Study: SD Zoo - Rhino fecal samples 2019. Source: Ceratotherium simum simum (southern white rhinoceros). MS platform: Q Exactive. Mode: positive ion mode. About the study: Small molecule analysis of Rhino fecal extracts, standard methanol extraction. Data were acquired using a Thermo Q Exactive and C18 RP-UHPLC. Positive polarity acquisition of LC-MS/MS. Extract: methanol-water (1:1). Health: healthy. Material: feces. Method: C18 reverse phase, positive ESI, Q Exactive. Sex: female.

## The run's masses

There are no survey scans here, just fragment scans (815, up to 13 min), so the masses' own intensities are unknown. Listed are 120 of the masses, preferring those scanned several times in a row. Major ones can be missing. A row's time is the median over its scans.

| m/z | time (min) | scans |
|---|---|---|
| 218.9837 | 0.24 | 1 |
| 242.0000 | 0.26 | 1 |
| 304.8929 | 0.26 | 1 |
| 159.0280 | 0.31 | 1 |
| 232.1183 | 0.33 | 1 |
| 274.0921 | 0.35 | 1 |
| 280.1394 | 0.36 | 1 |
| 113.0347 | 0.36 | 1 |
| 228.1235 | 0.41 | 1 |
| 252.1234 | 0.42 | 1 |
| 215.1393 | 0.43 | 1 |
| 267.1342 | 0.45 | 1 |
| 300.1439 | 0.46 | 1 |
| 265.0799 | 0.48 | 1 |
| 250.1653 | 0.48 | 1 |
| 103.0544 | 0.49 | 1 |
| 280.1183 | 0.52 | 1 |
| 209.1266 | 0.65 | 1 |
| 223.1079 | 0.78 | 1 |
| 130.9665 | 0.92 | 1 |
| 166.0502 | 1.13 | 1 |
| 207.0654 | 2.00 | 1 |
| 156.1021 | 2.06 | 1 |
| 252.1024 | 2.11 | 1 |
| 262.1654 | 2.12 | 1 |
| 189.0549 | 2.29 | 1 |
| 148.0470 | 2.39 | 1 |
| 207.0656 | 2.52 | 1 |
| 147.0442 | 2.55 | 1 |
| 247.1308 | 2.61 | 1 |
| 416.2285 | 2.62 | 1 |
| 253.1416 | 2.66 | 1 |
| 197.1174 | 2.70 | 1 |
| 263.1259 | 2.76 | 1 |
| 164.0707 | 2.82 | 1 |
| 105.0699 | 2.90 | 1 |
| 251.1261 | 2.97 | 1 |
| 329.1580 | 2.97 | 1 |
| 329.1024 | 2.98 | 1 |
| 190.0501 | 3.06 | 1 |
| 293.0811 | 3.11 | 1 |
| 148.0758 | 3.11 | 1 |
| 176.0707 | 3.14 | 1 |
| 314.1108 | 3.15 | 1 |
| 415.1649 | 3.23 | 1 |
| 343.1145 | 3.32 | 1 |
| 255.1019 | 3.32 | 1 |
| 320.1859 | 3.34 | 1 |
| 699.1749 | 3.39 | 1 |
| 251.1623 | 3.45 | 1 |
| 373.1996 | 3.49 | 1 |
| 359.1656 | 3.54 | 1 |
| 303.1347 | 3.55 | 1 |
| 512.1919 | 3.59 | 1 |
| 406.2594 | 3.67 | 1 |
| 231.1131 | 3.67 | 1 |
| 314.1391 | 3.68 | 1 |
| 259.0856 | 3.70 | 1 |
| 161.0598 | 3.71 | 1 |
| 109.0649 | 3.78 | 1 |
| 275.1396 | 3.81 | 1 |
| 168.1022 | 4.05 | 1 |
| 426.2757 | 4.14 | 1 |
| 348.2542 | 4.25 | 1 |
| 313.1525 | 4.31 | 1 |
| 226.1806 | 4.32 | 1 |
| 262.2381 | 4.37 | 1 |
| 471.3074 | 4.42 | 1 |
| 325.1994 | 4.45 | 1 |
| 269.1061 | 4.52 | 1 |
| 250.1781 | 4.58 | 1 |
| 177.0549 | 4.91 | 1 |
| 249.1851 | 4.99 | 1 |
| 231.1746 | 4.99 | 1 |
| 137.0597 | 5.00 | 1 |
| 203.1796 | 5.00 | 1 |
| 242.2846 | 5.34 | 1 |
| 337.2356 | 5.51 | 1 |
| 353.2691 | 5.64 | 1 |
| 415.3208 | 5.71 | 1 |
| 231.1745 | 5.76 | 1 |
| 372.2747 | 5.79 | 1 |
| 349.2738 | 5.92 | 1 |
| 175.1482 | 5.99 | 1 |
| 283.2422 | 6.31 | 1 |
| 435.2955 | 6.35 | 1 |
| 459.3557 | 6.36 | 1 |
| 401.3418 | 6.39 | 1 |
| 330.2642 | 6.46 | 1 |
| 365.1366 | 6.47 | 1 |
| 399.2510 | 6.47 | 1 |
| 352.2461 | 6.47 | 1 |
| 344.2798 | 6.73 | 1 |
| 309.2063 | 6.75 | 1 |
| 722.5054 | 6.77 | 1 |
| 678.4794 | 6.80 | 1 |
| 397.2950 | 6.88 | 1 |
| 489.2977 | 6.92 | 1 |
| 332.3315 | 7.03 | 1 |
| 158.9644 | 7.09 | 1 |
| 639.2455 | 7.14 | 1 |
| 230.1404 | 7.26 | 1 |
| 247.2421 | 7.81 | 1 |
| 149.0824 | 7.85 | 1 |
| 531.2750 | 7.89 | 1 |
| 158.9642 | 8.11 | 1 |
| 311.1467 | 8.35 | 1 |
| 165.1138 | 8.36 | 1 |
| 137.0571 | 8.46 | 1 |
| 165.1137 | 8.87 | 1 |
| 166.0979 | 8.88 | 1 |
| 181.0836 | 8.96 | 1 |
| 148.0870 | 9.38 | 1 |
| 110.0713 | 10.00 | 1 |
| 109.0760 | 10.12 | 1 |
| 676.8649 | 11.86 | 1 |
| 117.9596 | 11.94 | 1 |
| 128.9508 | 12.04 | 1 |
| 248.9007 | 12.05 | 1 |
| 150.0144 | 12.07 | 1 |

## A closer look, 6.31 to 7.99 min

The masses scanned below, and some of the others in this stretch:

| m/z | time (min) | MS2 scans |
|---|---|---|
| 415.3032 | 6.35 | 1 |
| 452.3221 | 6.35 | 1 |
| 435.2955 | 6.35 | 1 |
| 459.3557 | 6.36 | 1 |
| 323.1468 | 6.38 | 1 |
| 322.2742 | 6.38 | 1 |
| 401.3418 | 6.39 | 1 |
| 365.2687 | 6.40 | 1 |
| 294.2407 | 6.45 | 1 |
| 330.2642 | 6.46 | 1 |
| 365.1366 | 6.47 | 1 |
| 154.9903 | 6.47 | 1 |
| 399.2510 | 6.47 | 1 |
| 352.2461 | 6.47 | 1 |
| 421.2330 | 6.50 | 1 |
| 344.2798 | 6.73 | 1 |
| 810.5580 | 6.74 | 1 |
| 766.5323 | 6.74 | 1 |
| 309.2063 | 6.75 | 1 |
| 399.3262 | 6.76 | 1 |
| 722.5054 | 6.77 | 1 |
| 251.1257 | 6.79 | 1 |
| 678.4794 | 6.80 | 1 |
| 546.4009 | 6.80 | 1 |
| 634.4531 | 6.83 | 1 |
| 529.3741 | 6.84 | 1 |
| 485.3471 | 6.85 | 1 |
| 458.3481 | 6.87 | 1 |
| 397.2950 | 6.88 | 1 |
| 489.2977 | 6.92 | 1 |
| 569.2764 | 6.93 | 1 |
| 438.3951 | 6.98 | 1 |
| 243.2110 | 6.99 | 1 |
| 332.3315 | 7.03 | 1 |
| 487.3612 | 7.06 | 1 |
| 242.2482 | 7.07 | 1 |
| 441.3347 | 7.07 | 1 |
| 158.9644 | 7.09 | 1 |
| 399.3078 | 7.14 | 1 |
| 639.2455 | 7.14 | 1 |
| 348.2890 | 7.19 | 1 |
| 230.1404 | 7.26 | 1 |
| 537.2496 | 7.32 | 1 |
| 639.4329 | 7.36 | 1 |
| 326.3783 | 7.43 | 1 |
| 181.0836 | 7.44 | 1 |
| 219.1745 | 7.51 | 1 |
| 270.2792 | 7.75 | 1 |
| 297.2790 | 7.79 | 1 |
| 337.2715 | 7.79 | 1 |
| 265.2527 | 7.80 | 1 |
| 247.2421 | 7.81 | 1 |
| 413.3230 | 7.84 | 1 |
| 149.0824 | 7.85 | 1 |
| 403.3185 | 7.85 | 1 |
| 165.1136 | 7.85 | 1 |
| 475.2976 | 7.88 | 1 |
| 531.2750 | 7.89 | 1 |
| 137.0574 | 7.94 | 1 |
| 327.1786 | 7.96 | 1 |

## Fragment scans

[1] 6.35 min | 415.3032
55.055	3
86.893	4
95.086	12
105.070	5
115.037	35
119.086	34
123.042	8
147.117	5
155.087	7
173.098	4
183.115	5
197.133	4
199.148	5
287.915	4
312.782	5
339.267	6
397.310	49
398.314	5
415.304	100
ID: Small ions: 147.117 C11H15+, 119.086 C9H11+, 105.070 C8H9+, 95.086 C7H11+. Formula: undetermined. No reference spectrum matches.

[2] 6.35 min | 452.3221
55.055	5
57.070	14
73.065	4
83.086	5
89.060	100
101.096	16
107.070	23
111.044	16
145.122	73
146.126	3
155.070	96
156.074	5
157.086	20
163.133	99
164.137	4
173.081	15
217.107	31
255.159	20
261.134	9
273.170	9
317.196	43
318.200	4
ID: Likely Bis[2-(2-butoxyethoxy)ethyl] hexandioate, CCCCOCCOCCOC(=O)CCCCC(=O)OCCOCCOCCCC (C22H42O8, [M+NH4]+).
Peaks: 217.107 C10H17O5+; 173.081 C8H13O4+; 163.133 C8H19O3+ (*OCCOCCOCCCC); 157.086 C8H13O3+; 155.070 C8H11O3+; 145.122 C8H17O2+ (*CCOCCOCCCC); 111.044 C6H7O2+; 107.070 C4H11O3+; 101.096 C6H13O+ (*CCOCCCC); 89.060 C4H9O2+; 83.086 C6H11+; 73.065 C4H9O+ (*OCCCC); 57.070 C4H9+ (*CCCC); 55.055 C4H7+
Ranked candidates for C22H42O8 [M+NH4]+: Bis[2-(2-butoxyethoxy)ethyl] hexandioate, CCCCOCCOCCOC(=O)CCCCC(=O)OCCOCCOCCCC, p=71%; bis[2-(2-butoxyethoxy)ethyl] 2-propylpropanedioate, CCCCOCCOCCOC(=O)C(CCC)C(=O)OCCOCCOCCCC, p=3%; other, p=26%

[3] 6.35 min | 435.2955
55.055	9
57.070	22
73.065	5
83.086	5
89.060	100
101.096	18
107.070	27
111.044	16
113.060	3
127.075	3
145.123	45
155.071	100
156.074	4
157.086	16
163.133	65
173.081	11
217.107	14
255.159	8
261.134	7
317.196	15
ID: Elutes with scan 2, and together they fit one molecule, C22H42O8, as [M+NH4]+ there and [M+H]+ here. Putatively Bis[2-(2-butoxyethoxy)ethyl] hexandioate (C22H42O8, [M+H]+): C(CC)COCCOCCOC(=O)CCCCC(=O)OCCOCCOCCCC.
Peaks: 317.196 C16H29O6+ (*CCOC(=O)CCCCC(=O)OCCOCCOCCCC); 261.134 C12H21O6+; 217.107 C10H17O5+; 173.081 C8H13O4+; 163.133 C8H19O3+ (*OCCOCCOCCCC); 157.086 C8H13O3+; 155.071 C8H11O3+; 145.123 C8H17O2+ (*CCOCCOCCCC); 127.075 C7H11O2+; 113.060 C6H9O2+; 111.044 C6H7O2+; 107.070 C4H11O3+; 101.096 C6H13O+ (*CCOCCCC); 89.060 C4H9O2+; 83.086 C6H11+; 73.065 C4H9O+ (*OCCCC); 57.070 C4H9+ (*CCCC); 55.055 C4H7+

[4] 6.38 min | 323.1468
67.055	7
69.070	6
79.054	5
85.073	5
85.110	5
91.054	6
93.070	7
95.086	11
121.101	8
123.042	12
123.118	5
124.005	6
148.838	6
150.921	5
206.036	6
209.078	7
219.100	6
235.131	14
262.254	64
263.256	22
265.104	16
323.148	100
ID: Best ion formula, uncertain: C15H24NaO6+. This scan alone may not settle the call.

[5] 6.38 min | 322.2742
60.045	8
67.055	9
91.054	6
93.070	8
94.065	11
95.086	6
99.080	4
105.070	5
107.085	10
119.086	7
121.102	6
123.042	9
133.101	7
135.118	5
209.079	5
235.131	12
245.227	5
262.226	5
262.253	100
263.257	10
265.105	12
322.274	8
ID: Tentatively the lipid Cer 20:2;O2 (C20H37NO3, [M+H-H2O]+).
Peaks: 322.274 C20H36NO2+ (precursor); 262.253 C18H32N+ loss of C2H4O2; 245.227 C18H29+ loss of C2H7NO2; 135.118 C10H15+; 133.101 C10H13+; 121.102 C9H13+; 119.086 C9H11+; 107.085 C8H11+; 105.070 C8H9+; 99.080 C6H11O+; 95.086 C7H11+; 94.065 C6H8N+; 93.070 C7H9+; 91.054 C7H7+; 67.055 C5H7+; 60.045 C2H6NO+

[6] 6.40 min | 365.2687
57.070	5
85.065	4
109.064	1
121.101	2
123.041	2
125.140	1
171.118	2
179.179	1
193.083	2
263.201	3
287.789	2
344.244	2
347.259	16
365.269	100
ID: C22H37O4+; most likely C22H36O4 as [M+H]+. No structure assigned.
Peaks: 365.269 C22H37O4+ (precursor); 347.259 C22H35O3+ loss of H2O; 263.201 C17H27O2+; 179.179 C13H23+; 121.101 C9H13+; 109.064 C7H9O+; 85.065 C5H9O+; 57.070 C4H9+
Ranked candidates for C22H36O4 [M+H]+: CC(C)CCC(=O)C1(C)C(O)=C(C(=O)CC(C)C)C(=O)C1CCC(C)C, p=13%; CC(C)CCC1=C(O)C(C)(CCC(C)C)C(=O)C(C(=O)CC(C)C)=C1O, p=10%; CCC(C)C(=O)C1=C(O)C(CCC(C)C)=C(O)C(C)(CCC(C)C)C1=O (in silico), p=4%; other, p=73%

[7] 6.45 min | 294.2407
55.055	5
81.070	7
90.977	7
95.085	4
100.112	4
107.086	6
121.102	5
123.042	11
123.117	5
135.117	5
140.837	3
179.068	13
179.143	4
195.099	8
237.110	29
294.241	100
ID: Small ions: 100.112 C6H14N+, 95.085 C7H11+, 81.070 C6H9+, 55.055 C4H7+. Formula: undetermined. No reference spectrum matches.

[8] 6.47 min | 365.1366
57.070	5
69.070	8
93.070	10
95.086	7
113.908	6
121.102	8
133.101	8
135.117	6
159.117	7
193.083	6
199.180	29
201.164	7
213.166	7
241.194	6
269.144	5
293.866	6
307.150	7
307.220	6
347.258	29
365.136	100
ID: Best ion formula, uncertain: C20H22NaO5+. This scan alone may not settle the call.

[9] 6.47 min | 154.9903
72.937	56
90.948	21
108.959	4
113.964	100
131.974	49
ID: Likely inorganic or metal-containing ion.

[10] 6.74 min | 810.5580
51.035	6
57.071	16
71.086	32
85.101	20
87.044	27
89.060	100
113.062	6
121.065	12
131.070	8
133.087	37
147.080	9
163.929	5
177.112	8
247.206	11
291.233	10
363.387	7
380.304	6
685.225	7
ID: C41H80NO14+; most likely C41H76O14 as [M+NH4]+. No structure assigned. Likely class: Phenol ethers.
Peaks: 291.233 C19H31O2+; 247.206 C17H27O+; 177.112 C8H17O4+; 147.080 C10H11O+; 133.087 C6H13O3+; 131.070 C6H11O3+; 121.065 C8H9O+; 89.060 C4H9O2+; 87.044 C4H7O2+; 85.101 C6H13+; 71.086 C5H11+; 57.071 C4H9+
Ranked candidates for C41H76O14 [M+NH4]+: CCCCCCCCCc1ccc(OCCOCCOCCOCCOCCOCCOCCOCCOCCOCCOCCOCCOCCO)cc1, p=46%; CCCCCCC(C)(C)c1ccc(OCCOCCOCCOCCOCCOCCOCCOCCOCCOCCOCCOCCOCCO)cc1, p=7%; CCC(C)CCC(CC)c1ccc(OCCOCCOCCOCCOCCOCCOCCOCCOCCOCCOCCOCCOCCO)cc1, p=5%; CCCCCC(C)(CC)c1ccc(OCCOCCOCCOCCOCCOCCOCCOCCOCCOCCOCCOCCOCCO)cc1, p=4%; other, p=38%

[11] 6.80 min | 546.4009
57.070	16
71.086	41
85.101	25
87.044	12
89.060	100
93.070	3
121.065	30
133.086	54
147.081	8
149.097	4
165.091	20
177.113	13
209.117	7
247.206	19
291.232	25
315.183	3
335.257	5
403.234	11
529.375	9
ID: [M+NH4]+ of C29H52O8; a weak lead is CCCCCCCCCc1ccc(OCCOCCOCCOCCOCCOCCOCCO)cc1 or something close to it. Likely class: Benzene and substituted derivatives.
Peaks: 529.375 C29H53O8+ loss of NH3; 403.234 C20H35O8+; 291.232 C19H31O2+; 247.206 C17H27O+; 209.117 C12H17O3+; 165.091 C10H13O2+; 149.097 C10H13O+; 147.081 C10H11O+; 121.065 C8H9O+; 87.044 C4H7O2+; 85.101 C6H13+; 71.086 C5H11+; 57.070 C4H9+
Ranked candidates for C29H52O8 [M+NH4]+: CCCCCCCCCc1ccc(OCCOCCOCCOCCOCCOCCOCCO)cc1, p=22%; CCCCCCC(C)(C)c1ccc(OCCOCCOCCOCCOCCOCCOCCO)cc1, p=18%; other, p=60%

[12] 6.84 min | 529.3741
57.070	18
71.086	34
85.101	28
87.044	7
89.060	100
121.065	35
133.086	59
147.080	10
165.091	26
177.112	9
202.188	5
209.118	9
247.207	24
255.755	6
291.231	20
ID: Elutes with scan 11, and together they fit one molecule, C29H52O8, as [M+NH4]+ there and [M+H]+ here. The ion is then C29H53O8+.
Peaks: 209.118 C12H17O3+; 165.091 C10H13O2+; 147.080 C10H11O+; 121.065 C8H9O+; 87.044 C4H7O2+; 85.101 C6H13+; 71.086 C5H11+; 57.070 C4H9+
Ranked candidates for C29H52O8 [M+H]+: CCCCCCCCCc1ccc(OCCOCCOCCOCCOCCOCCOCCO)cc1, p=43%; CCCCCCC(C)(C)c1ccc(OCCOCCOCCOCCOCCOCCOCCO)cc1, p=5%; CCCCCCCCCc1ccccc1OCCOCCOCCOCCOCCOCCOCCO, p=3%; other, p=49%

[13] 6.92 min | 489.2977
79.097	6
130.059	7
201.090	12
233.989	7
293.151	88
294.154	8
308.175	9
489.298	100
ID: C30H42NaO4+; most likely C30H42O4 as [M+Na]+. No structure assigned.
Peaks: 489.298 C30H42NaO4+ (precursor); 308.175 C19H25NaO2+•; 293.151 C18H22NaO2+; 201.090 C11H14NaO2+

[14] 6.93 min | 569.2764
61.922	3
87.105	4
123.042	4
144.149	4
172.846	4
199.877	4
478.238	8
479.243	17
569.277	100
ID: Tentative formulas, best first: C27H46NaO9S+, score 0.24. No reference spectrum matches.

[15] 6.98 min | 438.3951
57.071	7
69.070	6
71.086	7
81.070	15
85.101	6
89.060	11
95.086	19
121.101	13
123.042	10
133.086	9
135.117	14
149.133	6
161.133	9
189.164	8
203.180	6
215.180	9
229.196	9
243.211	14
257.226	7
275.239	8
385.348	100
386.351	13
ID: Best ion formula, uncertain: C27H52NO3+. Likely class: Steroids and steroid derivatives.
Peaks: 385.348 C27H45O+ loss of 2 H2O + NH3; 229.196 C17H25+; 215.180 C16H23+; 203.180 C15H23+; 189.164 C14H21+; 161.133 C12H17+; 149.133 C11H17+; 135.117 C10H15+; 121.101 C9H13+; 95.086 C7H11+; 85.101 C6H13+; 81.070 C6H9+; 71.086 C5H11+; 69.070 C5H9+; 57.071 C4H9+

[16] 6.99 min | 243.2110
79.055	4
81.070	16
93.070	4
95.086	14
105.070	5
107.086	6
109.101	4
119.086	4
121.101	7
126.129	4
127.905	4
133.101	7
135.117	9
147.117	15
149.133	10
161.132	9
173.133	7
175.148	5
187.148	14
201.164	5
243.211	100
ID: Composition C18H27+; not identified further.
Peaks: 243.211 C18H27+ (precursor); 201.164 C15H21+ loss of C3H6; 187.148 C14H19+ loss of C4H8; 175.148 C13H19+ loss of C5H8; 173.133 C13H17+ loss of C5H10; 161.132 C12H17+ loss of C6H10; 149.133 C11H17+ loss of C7H10; 147.117 C11H15+ loss of C7H12; 135.117 C10H15+; 133.101 C10H13+; 121.101 C9H13+; 119.086 C9H11+; 109.101 C8H13+; 107.086 C8H11+; 105.070 C8H9+; 95.086 C7H11+; 93.070 C7H9+; 81.070 C6H9+; 79.055 C6H7+

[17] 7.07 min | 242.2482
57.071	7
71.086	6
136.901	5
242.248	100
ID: Composition C15H32NO+; not identified further.
Peaks: 242.248 C15H32NO+ (precursor); 71.086 C5H11+; 57.071 C4H9+

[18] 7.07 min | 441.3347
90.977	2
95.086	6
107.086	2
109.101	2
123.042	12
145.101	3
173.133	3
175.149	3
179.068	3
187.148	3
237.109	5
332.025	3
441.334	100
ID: Small ions: 173.133 C13H17+, 145.101 C11H13+, 109.101 C8H13+, 107.086 C8H11+, 95.086 C7H11+. Formula: undetermined. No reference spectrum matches.

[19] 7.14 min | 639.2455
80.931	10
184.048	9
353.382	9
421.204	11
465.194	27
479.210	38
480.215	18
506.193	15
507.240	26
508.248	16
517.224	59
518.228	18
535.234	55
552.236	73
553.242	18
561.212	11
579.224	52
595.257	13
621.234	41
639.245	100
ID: C35H35N4O8+; most likely C35H34N4O8 as [M+H]+. No structure assigned. Likely class: Tetrapyrroles and derivatives.
Peaks: 639.245 C35H35N4O8+ (precursor); 621.234 C35H33N4O7+ loss of H2O; 595.257 C34H35N4O6+ loss of CO2; 579.224 C33H31N4O6+ loss of C2H4O2; 561.212 C30H31N3O8+•; 508.248 C33H34NO4+; 506.193 C27H28N3O7+; 479.210 C31H29NO4+•; 421.204 C29H27NO2+•; 184.048 C7H8N2O4+•

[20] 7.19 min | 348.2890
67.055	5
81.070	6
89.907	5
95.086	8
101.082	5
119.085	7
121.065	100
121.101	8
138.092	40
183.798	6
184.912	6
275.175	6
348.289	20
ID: Best ion formula, uncertain: C22H38NO2+. This scan alone may not settle the call.
Peaks: 348.289 C22H38NO2+ (precursor); 138.092 C8H12NO+; 121.101 C9H13+; 121.065 C8H9O+; 119.085 C9H11+; 95.086 C7H11+; 81.070 C6H9+; 67.055 C5H7+

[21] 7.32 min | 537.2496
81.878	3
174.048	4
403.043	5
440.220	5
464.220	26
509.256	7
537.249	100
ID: Mass differences fit CO to 509.256. Tentative formulas, best first: C26H42NaO8S+, score 0.31. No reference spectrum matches.

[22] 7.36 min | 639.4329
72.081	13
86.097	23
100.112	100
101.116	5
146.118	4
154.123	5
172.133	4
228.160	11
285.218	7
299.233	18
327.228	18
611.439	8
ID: C33H59N4O8+; most likely C33H58N4O8 as [M+H]+. No structure assigned. Likely class: Peptidomimetics.
Peaks: 611.439 C32H59N4O7+ loss of CO; 327.228 C17H31N2O4+; 299.233 C16H31N2O3+; 285.218 C15H29N2O3+; 228.160 C12H22NO3+; 154.123 C9H16NO+; 100.112 C6H14N+; 86.097 C5H12N+; 72.081 C4H10N+

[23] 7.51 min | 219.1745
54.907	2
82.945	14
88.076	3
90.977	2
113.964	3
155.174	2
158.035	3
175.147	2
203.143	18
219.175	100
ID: Best ion formula, uncertain: C15H23O+.

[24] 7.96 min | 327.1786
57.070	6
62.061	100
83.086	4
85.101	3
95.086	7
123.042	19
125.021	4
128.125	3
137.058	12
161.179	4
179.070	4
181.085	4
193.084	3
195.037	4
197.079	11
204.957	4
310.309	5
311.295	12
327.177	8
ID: Small ions: 95.086 C7H11+, 62.061 C2H8NO+. Formula: undetermined. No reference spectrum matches.

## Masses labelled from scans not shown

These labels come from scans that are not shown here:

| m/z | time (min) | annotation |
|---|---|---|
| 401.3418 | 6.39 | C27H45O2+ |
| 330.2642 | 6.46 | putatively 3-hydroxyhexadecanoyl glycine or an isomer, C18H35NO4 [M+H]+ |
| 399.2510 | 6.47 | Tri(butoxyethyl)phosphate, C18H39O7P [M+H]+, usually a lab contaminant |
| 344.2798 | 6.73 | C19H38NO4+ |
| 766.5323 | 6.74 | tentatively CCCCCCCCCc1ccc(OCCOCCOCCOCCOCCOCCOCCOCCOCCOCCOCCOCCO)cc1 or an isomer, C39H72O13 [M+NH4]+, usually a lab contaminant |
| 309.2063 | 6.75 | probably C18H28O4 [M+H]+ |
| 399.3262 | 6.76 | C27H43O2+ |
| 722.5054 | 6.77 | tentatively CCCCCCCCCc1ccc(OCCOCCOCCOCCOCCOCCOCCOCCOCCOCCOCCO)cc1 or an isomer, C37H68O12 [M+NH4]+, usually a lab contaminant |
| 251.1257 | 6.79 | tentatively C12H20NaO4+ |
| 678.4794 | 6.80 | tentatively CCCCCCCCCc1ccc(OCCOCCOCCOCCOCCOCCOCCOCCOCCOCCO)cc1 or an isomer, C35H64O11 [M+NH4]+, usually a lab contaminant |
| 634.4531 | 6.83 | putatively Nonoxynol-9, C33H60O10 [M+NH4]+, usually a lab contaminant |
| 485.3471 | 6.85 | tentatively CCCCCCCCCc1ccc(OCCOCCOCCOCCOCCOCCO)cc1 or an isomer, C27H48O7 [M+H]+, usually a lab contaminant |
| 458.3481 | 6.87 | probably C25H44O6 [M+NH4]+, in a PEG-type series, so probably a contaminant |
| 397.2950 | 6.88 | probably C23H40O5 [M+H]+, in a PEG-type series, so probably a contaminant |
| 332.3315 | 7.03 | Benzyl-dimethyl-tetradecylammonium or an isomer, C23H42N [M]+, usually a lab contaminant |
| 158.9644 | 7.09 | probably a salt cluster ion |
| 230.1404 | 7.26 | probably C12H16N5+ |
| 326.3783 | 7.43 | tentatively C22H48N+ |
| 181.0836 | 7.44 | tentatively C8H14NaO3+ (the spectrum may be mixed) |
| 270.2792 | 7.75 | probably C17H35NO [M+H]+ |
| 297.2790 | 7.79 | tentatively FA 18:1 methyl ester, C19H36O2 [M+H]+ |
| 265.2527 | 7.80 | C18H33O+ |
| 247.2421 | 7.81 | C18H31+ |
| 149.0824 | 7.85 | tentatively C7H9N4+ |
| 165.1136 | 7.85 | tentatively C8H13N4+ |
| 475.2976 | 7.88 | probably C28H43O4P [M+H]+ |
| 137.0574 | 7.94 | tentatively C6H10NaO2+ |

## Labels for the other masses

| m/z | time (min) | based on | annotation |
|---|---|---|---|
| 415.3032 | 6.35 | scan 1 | no label |
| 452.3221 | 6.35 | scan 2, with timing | probably [M+NH4]+ of the molecule that gives 435.2955 (putatively Bis[2-(2-butoxyethoxy)ethyl] hexandioate), usually a lab contaminant |
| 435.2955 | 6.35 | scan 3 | putatively Bis[2-(2-butoxyethoxy)ethyl] hexandioate, C22H42O8 [M+H]+, usually a lab contaminant |
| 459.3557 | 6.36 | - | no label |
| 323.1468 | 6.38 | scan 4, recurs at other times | tentatively C15H24NaO6+ (perhaps background, or a peak's tail) |
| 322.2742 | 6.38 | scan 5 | tentatively Cer 20:2;O2, C20H37NO3 [M+H-H2O]+ |
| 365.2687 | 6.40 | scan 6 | probably C22H36O4 [M+H]+ |
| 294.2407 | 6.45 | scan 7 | no label |
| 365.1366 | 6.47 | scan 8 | tentatively C20H22NaO5+ |
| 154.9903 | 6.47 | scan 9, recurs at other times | probably an inorganic or metal-containing ion (perhaps background, or a peak's tail) |
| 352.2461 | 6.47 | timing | probably [M+Na]+ of the molecule that gives 330.2642 (putatively 3-hydroxyhexadecanoyl glycine or an isomer) |
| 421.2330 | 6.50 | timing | probably [M+Na]+ of the molecule that gives 399.2510 (Tri(butoxyethyl)phosphate), usually a lab contaminant |
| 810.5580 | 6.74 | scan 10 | probably C41H76O14 [M+NH4]+, in a PEG-type series, so probably a contaminant |
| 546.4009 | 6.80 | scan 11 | tentatively CCCCCCCCCc1ccc(OCCOCCOCCOCCOCCOCCOCCO)cc1 or an isomer, C29H52O8 [M+NH4]+, usually a lab contaminant |
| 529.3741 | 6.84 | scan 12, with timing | probably [M+H]+ of the molecule that gives 546.4009 (tentatively CCCCCCCCCc1ccc(OCCOCCOCCOCCOCCOCCOCCO)cc1 or an isomer), usually a lab contaminant |
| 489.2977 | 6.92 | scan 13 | probably C30H42O4 [M+Na]+ |
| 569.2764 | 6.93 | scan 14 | no label |
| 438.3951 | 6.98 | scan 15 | tentatively C27H52NO3+ |
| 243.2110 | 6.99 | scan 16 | C18H27+ |
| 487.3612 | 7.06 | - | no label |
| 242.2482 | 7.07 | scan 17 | C15H32NO+ |
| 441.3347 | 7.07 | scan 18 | no label |
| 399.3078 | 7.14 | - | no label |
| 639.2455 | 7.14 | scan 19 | probably C35H34N4O8 [M+H]+ |
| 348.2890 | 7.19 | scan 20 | tentatively C22H38NO2+ |
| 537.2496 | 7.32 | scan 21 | no label |
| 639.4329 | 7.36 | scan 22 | probably C33H58N4O8 [M+H]+ |
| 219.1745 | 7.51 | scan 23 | tentatively C15H23O+ |
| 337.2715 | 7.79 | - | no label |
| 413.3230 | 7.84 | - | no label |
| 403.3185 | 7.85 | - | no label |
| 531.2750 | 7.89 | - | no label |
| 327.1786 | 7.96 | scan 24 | no label |

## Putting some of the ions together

- At 6.35 min, 2 masses probably come from one molecule, putatively Bis[2-(2-butoxyethoxy)ethyl] hexandioate (C22H42O8), usually a lab contaminant: 435.2955 [M+H]+ and 452.3221 [M+NH4]+.
- At 6.46 min, 2 masses probably come from one molecule, putatively 3-hydroxyhexadecanoyl glycine or an isomer (C18H35NO4): 330.2642 [M+H]+ and 352.2461 [M+Na]+.
- At 6.47 min, 2 masses probably come from one molecule, Tri(butoxyethyl)phosphate (C18H39O7P), usually a lab contaminant: 399.2510 [M+H]+ and 421.2330 [M+Na]+.
- At 6.80 min, 2 masses probably come from one molecule, tentatively CCCCCCCCCc1ccc(OCCOCCOCCOCCOCCOCCOCCO)cc1 or an isomer (C29H52O8), usually a lab contaminant: 546.4009 [M+NH4]+ and 529.3741 [M+H]+.